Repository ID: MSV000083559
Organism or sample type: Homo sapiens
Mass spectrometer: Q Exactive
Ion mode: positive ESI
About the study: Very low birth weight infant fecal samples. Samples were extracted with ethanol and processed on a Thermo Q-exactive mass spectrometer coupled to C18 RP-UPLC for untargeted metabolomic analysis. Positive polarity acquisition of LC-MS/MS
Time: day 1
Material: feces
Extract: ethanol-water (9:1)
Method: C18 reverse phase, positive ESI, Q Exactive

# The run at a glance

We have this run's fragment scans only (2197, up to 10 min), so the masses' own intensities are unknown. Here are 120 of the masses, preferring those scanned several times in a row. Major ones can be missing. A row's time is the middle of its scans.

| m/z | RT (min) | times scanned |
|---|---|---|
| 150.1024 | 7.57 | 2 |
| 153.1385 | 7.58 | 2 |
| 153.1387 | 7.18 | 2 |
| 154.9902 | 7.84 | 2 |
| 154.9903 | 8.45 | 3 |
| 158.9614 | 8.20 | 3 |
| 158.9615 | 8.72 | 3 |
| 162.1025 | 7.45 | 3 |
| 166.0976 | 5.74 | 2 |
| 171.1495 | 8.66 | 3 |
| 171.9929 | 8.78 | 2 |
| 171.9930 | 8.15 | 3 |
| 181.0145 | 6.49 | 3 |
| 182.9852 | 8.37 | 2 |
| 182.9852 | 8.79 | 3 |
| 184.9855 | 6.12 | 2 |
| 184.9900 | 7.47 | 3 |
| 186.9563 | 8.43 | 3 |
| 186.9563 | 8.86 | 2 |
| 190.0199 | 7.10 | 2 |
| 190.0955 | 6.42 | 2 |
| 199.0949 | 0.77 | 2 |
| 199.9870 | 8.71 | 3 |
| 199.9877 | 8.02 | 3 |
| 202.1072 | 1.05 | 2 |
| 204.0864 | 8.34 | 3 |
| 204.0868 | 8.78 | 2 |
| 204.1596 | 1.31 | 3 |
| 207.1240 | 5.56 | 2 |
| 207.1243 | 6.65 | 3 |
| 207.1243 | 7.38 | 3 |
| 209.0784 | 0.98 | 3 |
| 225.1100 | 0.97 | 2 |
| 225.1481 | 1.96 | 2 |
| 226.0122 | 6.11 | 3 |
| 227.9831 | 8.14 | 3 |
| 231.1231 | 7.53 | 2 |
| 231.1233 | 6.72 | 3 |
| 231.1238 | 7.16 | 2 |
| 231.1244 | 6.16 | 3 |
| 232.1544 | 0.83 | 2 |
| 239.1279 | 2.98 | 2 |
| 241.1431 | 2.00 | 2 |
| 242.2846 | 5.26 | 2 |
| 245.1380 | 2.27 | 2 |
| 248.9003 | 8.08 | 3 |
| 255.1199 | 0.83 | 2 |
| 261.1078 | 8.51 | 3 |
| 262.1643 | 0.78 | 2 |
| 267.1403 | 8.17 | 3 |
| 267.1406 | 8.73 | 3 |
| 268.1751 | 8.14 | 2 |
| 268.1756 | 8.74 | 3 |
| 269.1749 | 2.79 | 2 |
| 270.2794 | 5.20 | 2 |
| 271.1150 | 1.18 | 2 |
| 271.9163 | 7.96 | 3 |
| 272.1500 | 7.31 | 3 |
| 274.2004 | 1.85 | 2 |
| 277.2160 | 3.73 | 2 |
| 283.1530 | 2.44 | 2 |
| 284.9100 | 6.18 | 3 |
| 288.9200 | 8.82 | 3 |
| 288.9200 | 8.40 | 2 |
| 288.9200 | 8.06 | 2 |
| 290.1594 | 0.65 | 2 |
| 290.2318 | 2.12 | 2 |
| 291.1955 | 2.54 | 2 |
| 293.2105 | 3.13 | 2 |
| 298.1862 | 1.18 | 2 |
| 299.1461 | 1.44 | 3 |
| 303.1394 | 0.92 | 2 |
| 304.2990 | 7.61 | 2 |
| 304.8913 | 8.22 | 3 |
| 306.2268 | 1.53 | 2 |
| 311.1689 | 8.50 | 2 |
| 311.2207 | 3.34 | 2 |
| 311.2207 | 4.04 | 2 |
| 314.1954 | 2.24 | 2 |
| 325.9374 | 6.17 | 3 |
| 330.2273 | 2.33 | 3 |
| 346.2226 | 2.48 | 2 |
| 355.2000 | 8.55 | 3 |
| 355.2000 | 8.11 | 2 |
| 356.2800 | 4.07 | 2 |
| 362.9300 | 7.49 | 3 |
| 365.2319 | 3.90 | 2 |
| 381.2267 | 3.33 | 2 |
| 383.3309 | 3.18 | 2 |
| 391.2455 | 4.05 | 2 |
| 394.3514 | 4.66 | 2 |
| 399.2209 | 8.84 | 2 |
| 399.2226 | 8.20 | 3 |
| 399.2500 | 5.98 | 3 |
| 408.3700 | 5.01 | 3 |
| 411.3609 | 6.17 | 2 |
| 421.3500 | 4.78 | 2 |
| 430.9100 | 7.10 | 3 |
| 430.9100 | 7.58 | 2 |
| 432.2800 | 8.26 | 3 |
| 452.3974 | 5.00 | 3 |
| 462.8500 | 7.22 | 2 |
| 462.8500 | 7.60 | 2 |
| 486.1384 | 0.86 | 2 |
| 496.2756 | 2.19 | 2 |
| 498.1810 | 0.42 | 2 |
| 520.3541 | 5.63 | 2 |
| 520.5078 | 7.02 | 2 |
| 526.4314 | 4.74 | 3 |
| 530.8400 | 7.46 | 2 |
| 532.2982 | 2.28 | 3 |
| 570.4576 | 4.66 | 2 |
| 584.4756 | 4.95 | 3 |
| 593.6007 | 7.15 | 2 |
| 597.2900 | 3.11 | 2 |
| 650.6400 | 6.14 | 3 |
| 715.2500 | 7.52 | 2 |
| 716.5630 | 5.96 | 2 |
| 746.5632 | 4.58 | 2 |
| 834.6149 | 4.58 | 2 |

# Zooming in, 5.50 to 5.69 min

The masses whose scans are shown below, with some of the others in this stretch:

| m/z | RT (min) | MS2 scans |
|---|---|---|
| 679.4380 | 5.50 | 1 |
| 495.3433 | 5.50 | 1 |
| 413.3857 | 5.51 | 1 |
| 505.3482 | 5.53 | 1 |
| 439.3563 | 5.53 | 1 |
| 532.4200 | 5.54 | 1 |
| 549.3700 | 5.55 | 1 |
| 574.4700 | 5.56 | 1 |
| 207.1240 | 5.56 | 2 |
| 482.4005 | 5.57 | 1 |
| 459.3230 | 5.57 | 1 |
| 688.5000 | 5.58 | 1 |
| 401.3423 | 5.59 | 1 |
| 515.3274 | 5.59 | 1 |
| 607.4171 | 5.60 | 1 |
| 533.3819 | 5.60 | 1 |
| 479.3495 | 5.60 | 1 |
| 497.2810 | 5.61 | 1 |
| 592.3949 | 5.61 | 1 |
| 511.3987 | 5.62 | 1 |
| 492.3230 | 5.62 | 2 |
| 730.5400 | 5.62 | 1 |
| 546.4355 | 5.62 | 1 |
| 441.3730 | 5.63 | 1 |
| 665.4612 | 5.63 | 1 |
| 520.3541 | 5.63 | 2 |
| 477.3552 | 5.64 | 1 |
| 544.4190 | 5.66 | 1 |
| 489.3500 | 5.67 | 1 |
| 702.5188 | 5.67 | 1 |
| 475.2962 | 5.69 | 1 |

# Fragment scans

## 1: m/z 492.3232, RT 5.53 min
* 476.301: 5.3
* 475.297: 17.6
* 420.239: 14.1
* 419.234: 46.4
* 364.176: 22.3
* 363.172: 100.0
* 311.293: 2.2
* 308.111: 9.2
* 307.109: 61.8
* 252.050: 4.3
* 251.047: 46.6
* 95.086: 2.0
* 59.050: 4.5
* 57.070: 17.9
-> [M+NH4]+ of C28H43O4P; best candidate, uncertain: bis(2,4-ditert-butylphenyl) hydrogen phosphate, CC(C)(C)c1ccc(OP(=O)(O)Oc2ccc(C(C)(C)C)cc2C(C)(C)C)c(C(C)(C)C)c1.
Ranked candidates for C28H43O4P [M+NH4]+: bis(2,4-ditert-butylphenyl) hydrogen phosphate, CC(C)(C)c1ccc(OP(=O)(O)Oc2ccc(C(C)(C)C)cc2C(C)(C)C)c(C(C)(C)C)c1: 0.64; bis(2,6-ditert-butylphenyl) hydrogen phosphate, CC(C)(C)c1cccc(C(C)(C)C)c1OP(=O)(O)Oc1c(C(C)(C)C)cccc1C(C)(C)C: 0.04; bis(3,5-ditert-butylphenyl) hydrogen phosphate, CC(C)(C)c1cc(OP(=O)(O)Oc2cc(C(C)(C)C)cc(C(C)(C)C)c2)cc(C(C)(C)C)c1: 0.03; other: 0.29
Peak assignments: 57.070 C4H9+; 59.050 C3H7O+; 251.047 C12H12O4P+; 307.109 C16H20O4P+ (C12H27N lost); 363.172 C20H28O4P+ (C8H19N lost); 419.234 C24H36O4P+ (C4H11N lost); 475.297 C28H44O4P+ (NH3 lost)

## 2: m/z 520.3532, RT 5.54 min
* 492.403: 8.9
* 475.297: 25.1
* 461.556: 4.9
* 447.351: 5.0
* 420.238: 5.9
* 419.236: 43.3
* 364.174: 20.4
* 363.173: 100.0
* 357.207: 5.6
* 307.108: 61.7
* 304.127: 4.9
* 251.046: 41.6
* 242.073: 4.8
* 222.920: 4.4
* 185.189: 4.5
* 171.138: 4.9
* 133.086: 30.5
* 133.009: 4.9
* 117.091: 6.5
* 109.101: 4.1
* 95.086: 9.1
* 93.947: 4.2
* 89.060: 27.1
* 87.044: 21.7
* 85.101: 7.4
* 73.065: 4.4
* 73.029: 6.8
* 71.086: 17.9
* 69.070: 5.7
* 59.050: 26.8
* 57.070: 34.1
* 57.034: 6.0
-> [M+NH4]+ of C30H47O4P; best candidate, uncertain: bis(2,4-ditert-butylphenyl) ethyl phosphate, CCOP(=O)(Oc1ccc(C(C)(C)C)cc1C(C)(C)C)Oc1ccc(C(C)(C)C)cc1C(C)(C)C.
Ranked candidates for C30H47O4P [M+NH4]+: bis(2,4-ditert-butylphenyl) ethyl phosphate, CCOP(=O)(Oc1ccc(C(C)(C)C)cc1C(C)(C)C)Oc1ccc(C(C)(C)C)cc1C(C)(C)C: 0.51; other: 0.49
Peak assignments: 57.034 C3H5O+; 57.070 C4H9+; 59.050 C3H7O+; 69.070 C5H9+; 71.086 C5H11+; 73.065 C4H9O+; 85.101 C6H13+; 95.086 C7H11+; 109.101 C8H13+; 251.046 C12H12O4P+; 307.108 C16H20O4P+; 363.173 C20H28O4P+ (C10H23N lost); 419.236 C24H36O4P+ (C6H15N lost); 475.297 C28H44O4P+ (C2H7N lost)

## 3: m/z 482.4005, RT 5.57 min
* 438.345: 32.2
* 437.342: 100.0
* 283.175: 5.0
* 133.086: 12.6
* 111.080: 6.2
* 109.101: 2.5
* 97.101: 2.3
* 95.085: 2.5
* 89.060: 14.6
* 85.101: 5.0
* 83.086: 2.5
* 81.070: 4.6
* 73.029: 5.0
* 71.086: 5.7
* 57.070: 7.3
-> Precursor loses C2H7N to 437.342. Fragments with one fitting formula: 89.060 C4H9O2+, 85.101 C6H13+, 71.086 C5H11+, 57.070 C4H9+.

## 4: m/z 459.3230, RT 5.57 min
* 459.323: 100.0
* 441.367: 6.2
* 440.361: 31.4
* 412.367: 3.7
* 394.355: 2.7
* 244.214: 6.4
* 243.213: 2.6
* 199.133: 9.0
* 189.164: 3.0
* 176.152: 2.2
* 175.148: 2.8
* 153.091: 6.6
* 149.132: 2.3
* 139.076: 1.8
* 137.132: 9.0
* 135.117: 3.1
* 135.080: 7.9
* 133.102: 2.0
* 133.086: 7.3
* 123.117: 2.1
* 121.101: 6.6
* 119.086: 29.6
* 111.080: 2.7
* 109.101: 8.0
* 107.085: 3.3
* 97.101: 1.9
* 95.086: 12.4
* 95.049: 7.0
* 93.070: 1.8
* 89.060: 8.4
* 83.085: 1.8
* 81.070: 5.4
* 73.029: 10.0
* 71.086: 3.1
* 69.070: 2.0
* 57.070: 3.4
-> Fragments with one fitting formula: 149.132 C11H17+, 137.132 C10H17+, 135.117 C10H15+, 133.102 C10H13+, 123.117 C9H15+, 121.101 C9H13+, 119.086 C9H11+, 109.101 C8H13+, 107.085 C8H11+, 97.101 C7H13+, 95.086 C7H11+, 93.070 C7H9+, 89.060 C4H9O2+, 83.085 C6H11+, 81.070 C6H9+, 73.029 C3H5O2+, 71.086 C5H11+, 69.070 C5H9+, 57.070 C4H9+.

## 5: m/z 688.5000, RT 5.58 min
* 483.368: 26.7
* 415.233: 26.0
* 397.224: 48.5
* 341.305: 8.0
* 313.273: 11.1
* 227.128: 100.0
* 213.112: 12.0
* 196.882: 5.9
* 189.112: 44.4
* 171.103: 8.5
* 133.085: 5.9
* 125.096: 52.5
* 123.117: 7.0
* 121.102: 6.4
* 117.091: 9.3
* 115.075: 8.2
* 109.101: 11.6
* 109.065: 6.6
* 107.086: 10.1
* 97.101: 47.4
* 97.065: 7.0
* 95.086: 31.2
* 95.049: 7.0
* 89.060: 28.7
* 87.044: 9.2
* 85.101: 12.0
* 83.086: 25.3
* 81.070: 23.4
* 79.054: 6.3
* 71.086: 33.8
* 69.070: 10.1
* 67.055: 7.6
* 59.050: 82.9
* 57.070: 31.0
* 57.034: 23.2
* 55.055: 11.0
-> Ion formula probably C37H70NO10+.
Peak assignments: 55.055 C4H7+; 57.034 C3H5O+; 57.070 C4H9+; 59.050 C3H7O+; 67.055 C5H7+; 69.070 C5H9+; 71.086 C5H11+; 79.054 C6H7+; 81.070 C6H9+; 83.086 C6H11+; 85.101 C6H13+; 87.044 C4H7O2+; 95.049 C6H7O+; 95.086 C7H11+; 97.065 C6H9O+; 97.101 C7H13+; 107.086 C8H11+; 109.065 C7H9O+; 109.101 C8H13+; 115.075 C6H11O2+; 117.091 C6H13O2+; 121.102 C9H13+; 123.117 C9H15+; 125.096 C8H13O+; 171.103 C9H15O3+; 189.112 C9H17O4+; 213.112 C11H17O4+; 227.128 C12H19O4+; 313.273 C19H37O3+; 341.305 C21H41O3+; 415.233 C21H35O8+; 483.368 C28H51O6+

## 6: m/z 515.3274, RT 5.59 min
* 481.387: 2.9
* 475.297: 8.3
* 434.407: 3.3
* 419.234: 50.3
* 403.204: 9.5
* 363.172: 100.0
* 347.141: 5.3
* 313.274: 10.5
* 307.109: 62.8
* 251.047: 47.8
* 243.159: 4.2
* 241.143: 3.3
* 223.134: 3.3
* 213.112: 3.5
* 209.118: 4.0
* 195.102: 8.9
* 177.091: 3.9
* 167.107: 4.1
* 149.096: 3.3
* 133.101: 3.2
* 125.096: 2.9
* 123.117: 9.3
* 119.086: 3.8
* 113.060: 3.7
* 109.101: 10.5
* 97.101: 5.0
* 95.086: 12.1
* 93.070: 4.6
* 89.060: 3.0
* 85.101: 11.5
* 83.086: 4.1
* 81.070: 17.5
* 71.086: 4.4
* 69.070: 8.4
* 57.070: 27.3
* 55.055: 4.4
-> Ion formula probably C31H48O4P+.
Ranked candidates for C31H47O4P [M+H]+: C=C(C)OP(=O)(Oc1ccc(C(C)(C)C)cc1C(C)(C)C)Oc1ccc(C(C)(C)C)cc1C(C)(C)C (in silico): 0.13; other: 0.87
Peak assignments: 55.055 C4H7+; 57.070 C4H9+; 69.070 C5H9+; 71.086 C5H11+; 81.070 C6H9+; 83.086 C6H11+; 85.101 C6H13+; 93.070 C7H9+; 95.086 C7H11+; 97.101 C7H13+; 109.101 C8H13+; 123.117 C9H15+; 251.047 C12H12O4P+; 307.109 C16H20O4P+; 347.141 C19H24O4P+ (C12H24 lost); 363.172 C20H28O4P+ (C11H20 lost); 403.204 C23H32O4P+ (C8H16 lost); 419.234 C24H36O4P+ (C7H12 lost); 475.297 C28H44O4P+ (C3H4 lost)

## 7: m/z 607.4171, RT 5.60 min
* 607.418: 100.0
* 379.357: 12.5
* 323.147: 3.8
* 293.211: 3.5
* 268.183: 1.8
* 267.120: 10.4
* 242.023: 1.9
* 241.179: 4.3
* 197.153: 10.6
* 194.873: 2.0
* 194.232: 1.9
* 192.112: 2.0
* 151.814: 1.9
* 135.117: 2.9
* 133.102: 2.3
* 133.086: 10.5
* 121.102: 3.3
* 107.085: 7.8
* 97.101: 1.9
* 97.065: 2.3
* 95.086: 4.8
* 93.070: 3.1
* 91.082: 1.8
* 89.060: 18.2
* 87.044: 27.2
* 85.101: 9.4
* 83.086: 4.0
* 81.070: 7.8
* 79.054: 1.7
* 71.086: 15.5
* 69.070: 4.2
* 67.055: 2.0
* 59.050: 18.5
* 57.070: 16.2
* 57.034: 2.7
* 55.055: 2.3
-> Ion formula probably C33H60NaO8+. Another ion of the same compound would help confirm this.
Peak assignments: 55.055 C4H7+; 57.034 C3H5O+; 57.070 C4H9+; 59.050 C3H7O+; 67.055 C5H7+; 69.070 C5H9+; 71.086 C5H11+; 79.054 C6H7+; 81.070 C6H9+; 83.086 C6H11+; 85.101 C6H13+; 87.044 C4H7O2+; 93.070 C7H9+; 95.086 C7H11+; 97.065 C6H9O+; 97.101 C7H13+; 107.085 C8H11+; 121.102 C9H13+; 133.102 C10H13+; 135.117 C10H15+; 197.153 C12H21O2+; 267.120 C12H20NaO5+; 293.211 C18H29O3+; 607.418 C33H60NaO8+ (precursor)

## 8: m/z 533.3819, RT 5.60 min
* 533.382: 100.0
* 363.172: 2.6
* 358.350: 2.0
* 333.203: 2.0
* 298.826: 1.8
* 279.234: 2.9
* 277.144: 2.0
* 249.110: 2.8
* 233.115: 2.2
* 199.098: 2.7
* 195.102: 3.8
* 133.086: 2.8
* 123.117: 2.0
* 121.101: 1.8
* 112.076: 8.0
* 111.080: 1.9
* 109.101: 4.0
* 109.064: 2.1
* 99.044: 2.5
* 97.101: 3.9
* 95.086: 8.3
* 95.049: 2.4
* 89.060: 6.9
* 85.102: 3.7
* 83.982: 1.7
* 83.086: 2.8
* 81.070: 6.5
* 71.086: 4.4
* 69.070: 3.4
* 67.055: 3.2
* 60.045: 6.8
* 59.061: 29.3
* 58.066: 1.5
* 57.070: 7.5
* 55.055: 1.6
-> Ion formula probably C30H54NaO6+.
Peak assignments: 55.055 C4H7+; 57.070 C4H9+; 67.055 C5H7+; 69.070 C5H9+; 71.086 C5H11+; 81.070 C6H9+; 83.086 C6H11+; 85.102 C6H13+; 95.049 C6H7O+; 95.086 C7H11+; 97.101 C7H13+; 99.044 C5H7O2+; 109.064 C7H9O+; 109.101 C8H13+; 111.080 C7H11O+; 121.101 C9H13+; 123.117 C9H15+; 195.102 C11H15O3+; 199.098 C10H15O4+; 233.115 C12H18NaO3+; 249.110 C12H18NaO4+; 277.144 C16H21O4+; 279.234 C18H31O2+; 333.203 C18H30NaO4+; 533.382 C30H54NaO6+ (precursor)

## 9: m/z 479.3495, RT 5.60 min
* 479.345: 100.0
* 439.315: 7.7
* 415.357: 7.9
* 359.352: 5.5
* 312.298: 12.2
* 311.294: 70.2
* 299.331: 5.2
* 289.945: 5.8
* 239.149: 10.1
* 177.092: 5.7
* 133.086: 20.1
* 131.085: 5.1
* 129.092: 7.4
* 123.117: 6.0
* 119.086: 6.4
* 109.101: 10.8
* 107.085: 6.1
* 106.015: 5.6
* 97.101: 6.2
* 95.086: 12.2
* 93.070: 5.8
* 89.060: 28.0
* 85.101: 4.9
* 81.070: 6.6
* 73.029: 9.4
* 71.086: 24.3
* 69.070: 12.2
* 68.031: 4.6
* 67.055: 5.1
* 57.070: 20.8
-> Fragments with one fitting formula: 131.085 C10H11+, 129.092 C7H13O2+, 123.117 C9H15+, 119.086 C9H11+, 109.101 C8H13+, 107.085 C8H11+, 97.101 C7H13+, 95.086 C7H11+, 93.070 C7H9+, 89.060 C4H9O2+, 85.101 C6H13+, 81.070 C6H9+, 73.029 C3H5O2+, 71.086 C5H11+, 69.070 C5H9+, 67.055 C5H7+, 57.070 C4H9+.

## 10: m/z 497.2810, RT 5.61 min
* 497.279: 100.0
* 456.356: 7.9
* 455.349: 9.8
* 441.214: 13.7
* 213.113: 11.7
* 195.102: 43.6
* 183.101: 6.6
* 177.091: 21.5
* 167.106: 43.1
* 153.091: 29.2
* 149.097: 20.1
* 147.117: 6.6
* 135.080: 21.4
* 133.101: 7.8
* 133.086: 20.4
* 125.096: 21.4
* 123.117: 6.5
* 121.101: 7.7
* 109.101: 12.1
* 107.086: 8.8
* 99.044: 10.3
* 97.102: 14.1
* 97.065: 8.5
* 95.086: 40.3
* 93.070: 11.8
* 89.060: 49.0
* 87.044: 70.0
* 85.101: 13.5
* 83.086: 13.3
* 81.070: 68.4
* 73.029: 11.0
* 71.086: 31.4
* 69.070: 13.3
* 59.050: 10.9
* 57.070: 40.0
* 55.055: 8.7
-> Comes out with scan 1, and the two masses fit one molecule, C28H43O4P, as [M+NH4]+ there and [M+Na]+ here. That would make the ion C28H43NaO4P+.
Peak assignments: 55.055 C4H7+; 57.070 C4H9+; 59.050 C3H7O+; 69.070 C5H9+; 71.086 C5H11+; 81.070 C6H9+; 83.086 C6H11+; 85.101 C6H13+; 93.070 C7H9+; 95.086 C7H11+; 97.065 C6H9O+; 97.102 C7H13+; 107.086 C8H11+; 109.101 C8H13+; 121.101 C9H13+; 123.117 C9H15+; 125.096 C8H13O+; 133.101 C10H13+; 135.080 C9H11O+; 147.117 C11H15+; 149.097 C10H13O+; 441.214 C24H35NaO4P+ (C4H8 lost); 497.279 C28H43NaO4P+ (precursor)

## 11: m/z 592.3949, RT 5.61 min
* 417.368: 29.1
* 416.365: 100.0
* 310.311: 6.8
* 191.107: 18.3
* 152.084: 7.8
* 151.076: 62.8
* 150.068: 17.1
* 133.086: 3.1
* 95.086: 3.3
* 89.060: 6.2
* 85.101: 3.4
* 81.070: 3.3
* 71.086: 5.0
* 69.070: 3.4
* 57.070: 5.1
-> Precursor loses C6H8O6 to 416.365. Fragments with one fitting formula: 89.060 C4H9O2+, 57.070 C4H9+. Tentative formulas, best first: C32H54N3O7+ 0.13.

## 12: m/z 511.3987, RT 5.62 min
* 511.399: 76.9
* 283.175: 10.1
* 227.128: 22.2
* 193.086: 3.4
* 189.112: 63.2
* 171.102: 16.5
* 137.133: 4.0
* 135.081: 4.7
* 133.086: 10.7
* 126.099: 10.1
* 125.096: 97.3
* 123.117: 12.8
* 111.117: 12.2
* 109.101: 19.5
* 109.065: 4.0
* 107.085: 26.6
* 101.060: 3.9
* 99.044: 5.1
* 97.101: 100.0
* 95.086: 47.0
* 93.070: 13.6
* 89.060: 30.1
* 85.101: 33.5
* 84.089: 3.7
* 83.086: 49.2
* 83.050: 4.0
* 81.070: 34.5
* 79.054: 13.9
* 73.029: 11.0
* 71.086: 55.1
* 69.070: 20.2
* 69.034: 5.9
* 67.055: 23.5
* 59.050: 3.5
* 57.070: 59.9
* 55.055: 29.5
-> Ion formula probably C30H55O6+. Class: Glycerolipids.
Peak assignments: 55.055 C4H7+; 57.070 C4H9+; 67.055 C5H7+; 69.034 C4H5O+; 69.070 C5H9+; 71.086 C5H11+; 73.029 C3H5O2+; 79.054 C6H7+; 81.070 C6H9+; 83.050 C5H7O+; 83.086 C6H11+; 85.101 C6H13+; 93.070 C7H9+; 95.086 C7H11+; 97.101 C7H13+; 99.044 C5H7O2+; 107.085 C8H11+; 109.101 C8H13+; 111.117 C8H15+; 123.117 C9H15+; 125.096 C8H13O+; 135.081 C9H11O+; 137.133 C10H17+; 171.102 C9H15O3+; 189.112 C9H17O4+; 227.128 C12H19O4+; 511.399 C30H55O6+ (precursor)

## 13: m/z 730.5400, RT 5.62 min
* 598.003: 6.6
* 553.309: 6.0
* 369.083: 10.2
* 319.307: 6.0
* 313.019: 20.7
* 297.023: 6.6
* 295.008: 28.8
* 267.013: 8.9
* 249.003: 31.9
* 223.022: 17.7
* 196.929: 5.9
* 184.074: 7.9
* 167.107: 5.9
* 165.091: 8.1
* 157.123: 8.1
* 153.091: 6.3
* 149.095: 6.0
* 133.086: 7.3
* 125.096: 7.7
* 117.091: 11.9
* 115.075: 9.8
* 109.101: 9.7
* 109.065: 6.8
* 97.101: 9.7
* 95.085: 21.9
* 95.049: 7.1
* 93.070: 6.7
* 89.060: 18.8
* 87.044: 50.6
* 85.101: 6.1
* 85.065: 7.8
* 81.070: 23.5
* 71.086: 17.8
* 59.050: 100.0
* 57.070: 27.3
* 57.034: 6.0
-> Fragments with one fitting formula: 157.123 C9H17O2+, 109.101 C8H13+, 97.101 C7H13+, 95.085 C7H11+, 93.070 C7H9+, 89.060 C4H9O2+, 87.044 C4H7O2+, 85.101 C6H13+, 81.070 C6H9+, 71.086 C5H11+, 59.050 C3H7O+, 57.070 C4H9+, 57.034 C3H5O+.

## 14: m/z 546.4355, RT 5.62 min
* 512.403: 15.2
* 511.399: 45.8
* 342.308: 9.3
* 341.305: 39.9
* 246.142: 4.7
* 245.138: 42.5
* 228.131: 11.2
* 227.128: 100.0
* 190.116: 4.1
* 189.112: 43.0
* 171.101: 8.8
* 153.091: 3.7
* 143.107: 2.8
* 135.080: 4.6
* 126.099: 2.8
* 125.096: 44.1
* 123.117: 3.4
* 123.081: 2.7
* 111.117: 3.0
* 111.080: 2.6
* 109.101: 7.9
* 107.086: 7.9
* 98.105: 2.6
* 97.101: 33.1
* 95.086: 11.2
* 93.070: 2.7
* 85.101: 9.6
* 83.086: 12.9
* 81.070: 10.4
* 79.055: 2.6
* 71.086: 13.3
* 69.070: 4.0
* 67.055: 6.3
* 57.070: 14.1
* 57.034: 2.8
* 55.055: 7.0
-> Ion C30H60NO7+, likely [M+NH4]+ of C30H56O7; structure open.
Peak assignments: 55.055 C4H7+; 57.070 C4H9+; 67.055 C5H7+; 71.086 C5H11+; 81.070 C6H9+; 83.086 C6H11+; 85.101 C6H13+; 95.086 C7H11+; 97.101 C7H13+; 107.086 C8H11+; 109.101 C8H13+; 125.096 C8H13O+; 135.080 C9H11O+; 171.101 C9H15O3+; 189.112 C9H17O4+; 227.128 C12H19O4+; 245.138 C12H21O5+; 341.305 C21H41O3+; 511.399 C30H55O6+ (H2O + NH3 lost)

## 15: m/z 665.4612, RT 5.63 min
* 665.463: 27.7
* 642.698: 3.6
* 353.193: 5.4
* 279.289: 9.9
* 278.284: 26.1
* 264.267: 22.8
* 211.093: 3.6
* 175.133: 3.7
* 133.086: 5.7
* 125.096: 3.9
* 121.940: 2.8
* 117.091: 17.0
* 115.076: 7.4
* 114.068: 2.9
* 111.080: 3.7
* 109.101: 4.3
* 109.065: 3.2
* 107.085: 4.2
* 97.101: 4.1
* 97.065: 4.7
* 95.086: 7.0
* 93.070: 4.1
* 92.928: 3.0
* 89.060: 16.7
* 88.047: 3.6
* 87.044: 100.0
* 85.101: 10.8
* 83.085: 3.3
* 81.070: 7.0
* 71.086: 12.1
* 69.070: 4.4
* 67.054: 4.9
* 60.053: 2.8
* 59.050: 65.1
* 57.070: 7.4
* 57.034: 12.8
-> Ion formula probably C36H66NaO9+.
Peak assignments: 57.034 C3H5O+; 57.070 C4H9+; 59.050 C3H7O+; 67.054 C5H7+; 69.070 C5H9+; 71.086 C5H11+; 81.070 C6H9+; 85.101 C6H13+; 87.044 C4H7O2+; 93.070 C7H9+; 95.086 C7H11+; 97.065 C6H9O+; 97.101 C7H13+; 107.085 C8H11+; 109.101 C8H13+; 115.076 C6H11O2+; 117.091 C6H13O2+; 353.193 C17H30NaO6+; 665.463 C36H66NaO9+ (precursor)

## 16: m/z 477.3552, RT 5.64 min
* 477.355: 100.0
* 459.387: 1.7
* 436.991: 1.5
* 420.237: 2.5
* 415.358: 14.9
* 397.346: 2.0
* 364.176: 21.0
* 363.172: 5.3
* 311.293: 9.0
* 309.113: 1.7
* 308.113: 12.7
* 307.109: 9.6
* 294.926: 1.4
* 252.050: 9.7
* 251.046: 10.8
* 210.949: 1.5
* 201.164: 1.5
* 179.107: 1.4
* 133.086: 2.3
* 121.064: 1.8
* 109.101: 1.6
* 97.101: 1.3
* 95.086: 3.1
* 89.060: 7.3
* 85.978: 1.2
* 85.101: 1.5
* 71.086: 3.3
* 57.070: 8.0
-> Ion C27H50NaO5+, likely [M+Na]+ of C27H50O5; structure open.

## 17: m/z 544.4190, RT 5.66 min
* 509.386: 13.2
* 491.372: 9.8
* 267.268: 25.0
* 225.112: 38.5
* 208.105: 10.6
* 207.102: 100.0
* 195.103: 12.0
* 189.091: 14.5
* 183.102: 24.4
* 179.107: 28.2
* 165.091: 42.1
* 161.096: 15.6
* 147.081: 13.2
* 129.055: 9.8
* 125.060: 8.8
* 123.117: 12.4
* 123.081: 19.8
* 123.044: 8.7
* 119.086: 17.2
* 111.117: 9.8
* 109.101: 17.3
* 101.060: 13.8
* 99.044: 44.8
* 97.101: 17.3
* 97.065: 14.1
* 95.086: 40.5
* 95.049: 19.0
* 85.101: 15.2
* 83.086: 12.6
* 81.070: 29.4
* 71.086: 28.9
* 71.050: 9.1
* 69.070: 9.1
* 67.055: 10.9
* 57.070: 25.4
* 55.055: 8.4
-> Ion C30H58NO7+, likely [M+NH4]+ of C30H54O7; structure open.
Peak assignments: 55.055 C4H7+; 57.070 C4H9+; 67.055 C5H7+; 69.070 C5H9+; 71.050 C4H7O+; 71.086 C5H11+; 81.070 C6H9+; 83.086 C6H11+; 85.101 C6H13+; 95.049 C6H7O+; 95.086 C7H11+; 97.065 C6H9O+; 97.101 C7H13+; 99.044 C5H7O2+; 101.060 C5H9O2+; 109.101 C8H13+; 111.117 C8H15+; 119.086 C9H11+; 123.044 C7H7O2+; 123.081 C8H11O+; 123.117 C9H15+; 125.060 C7H9O2+; 129.055 C6H9O3+; 147.081 C10H11O+; 161.096 C11H13O+; 165.091 C10H13O2+; 179.107 C11H15O2+; 183.102 C10H15O3+; 189.091 C12H13O2+; 195.103 C14H13N+•; 207.102 C12H15O3+; 225.112 C12H17O4+; 267.268 C18H35O+; 491.372 C30H51O5+ (2 H2O + NH3 lost); 509.386 C30H53O6+ (H2O + NH3 lost)

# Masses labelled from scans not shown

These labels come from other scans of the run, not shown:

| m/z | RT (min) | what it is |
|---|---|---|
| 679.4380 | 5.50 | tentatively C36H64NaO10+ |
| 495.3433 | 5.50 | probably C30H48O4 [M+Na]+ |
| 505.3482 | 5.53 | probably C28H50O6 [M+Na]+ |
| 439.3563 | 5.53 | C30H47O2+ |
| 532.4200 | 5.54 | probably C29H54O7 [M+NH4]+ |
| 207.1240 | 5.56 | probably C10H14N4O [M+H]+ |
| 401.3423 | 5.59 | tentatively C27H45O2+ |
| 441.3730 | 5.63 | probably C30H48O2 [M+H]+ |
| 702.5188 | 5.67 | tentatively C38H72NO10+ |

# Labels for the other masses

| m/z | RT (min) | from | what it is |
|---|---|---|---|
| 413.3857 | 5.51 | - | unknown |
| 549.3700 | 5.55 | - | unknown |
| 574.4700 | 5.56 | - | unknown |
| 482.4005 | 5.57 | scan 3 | unknown |
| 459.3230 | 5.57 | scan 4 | unknown |
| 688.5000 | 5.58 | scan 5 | tentatively C37H70NO10+ |
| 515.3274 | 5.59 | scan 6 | tentatively C31H48O4P+ |
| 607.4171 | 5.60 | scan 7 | tentatively C33H60NaO8+ |
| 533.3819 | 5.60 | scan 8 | tentatively C30H54NaO6+ |
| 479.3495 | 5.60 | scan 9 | unknown |
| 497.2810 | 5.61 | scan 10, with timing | probably [M+Na]+ of the molecule that gives 492.3230 (C28H43O4P), usually a lab contaminant |
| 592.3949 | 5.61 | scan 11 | unknown |
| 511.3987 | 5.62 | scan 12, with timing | probably [M+H-H2O]+ of the molecule that gives 546.4355 (C30H56O7) |
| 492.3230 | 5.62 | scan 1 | tentatively bis(2,4-ditert-butylphenyl) hydrogen phosphate, C28H43O4P [M+NH4]+, usually a lab contaminant |
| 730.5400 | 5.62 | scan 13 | unknown |
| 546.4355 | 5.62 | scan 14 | probably C30H56O7 [M+NH4]+ |
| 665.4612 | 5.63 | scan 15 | tentatively C36H66NaO9+ |
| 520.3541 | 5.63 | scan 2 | tentatively bis(2,4-ditert-butylphenyl) ethyl phosphate, C30H47O4P [M+NH4]+, usually a lab contaminant |
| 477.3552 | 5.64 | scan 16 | probably C27H50O5 [M+Na]+ |
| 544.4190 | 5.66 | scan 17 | probably C30H54O7 [M+NH4]+ |
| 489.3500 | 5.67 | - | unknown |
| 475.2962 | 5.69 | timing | probably [M+H]+ of the molecule that gives 492.3230 (C28H43O4P), usually a lab contaminant |

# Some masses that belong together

- At 5.62 min, 3 masses probably come from one molecule, tentatively bis(2,4-ditert-butylphenyl) hydrogen phosphate (C28H43O4P), usually a lab contaminant: 492.3230 [M+NH4]+, 475.2962 [M+H]+ and 497.2810 [M+Na]+.
- At 5.62 min, 2 masses probably come from one molecule, C30H56O7: 546.4355 [M+NH4]+ and 511.3987 [M+H-H2O]+.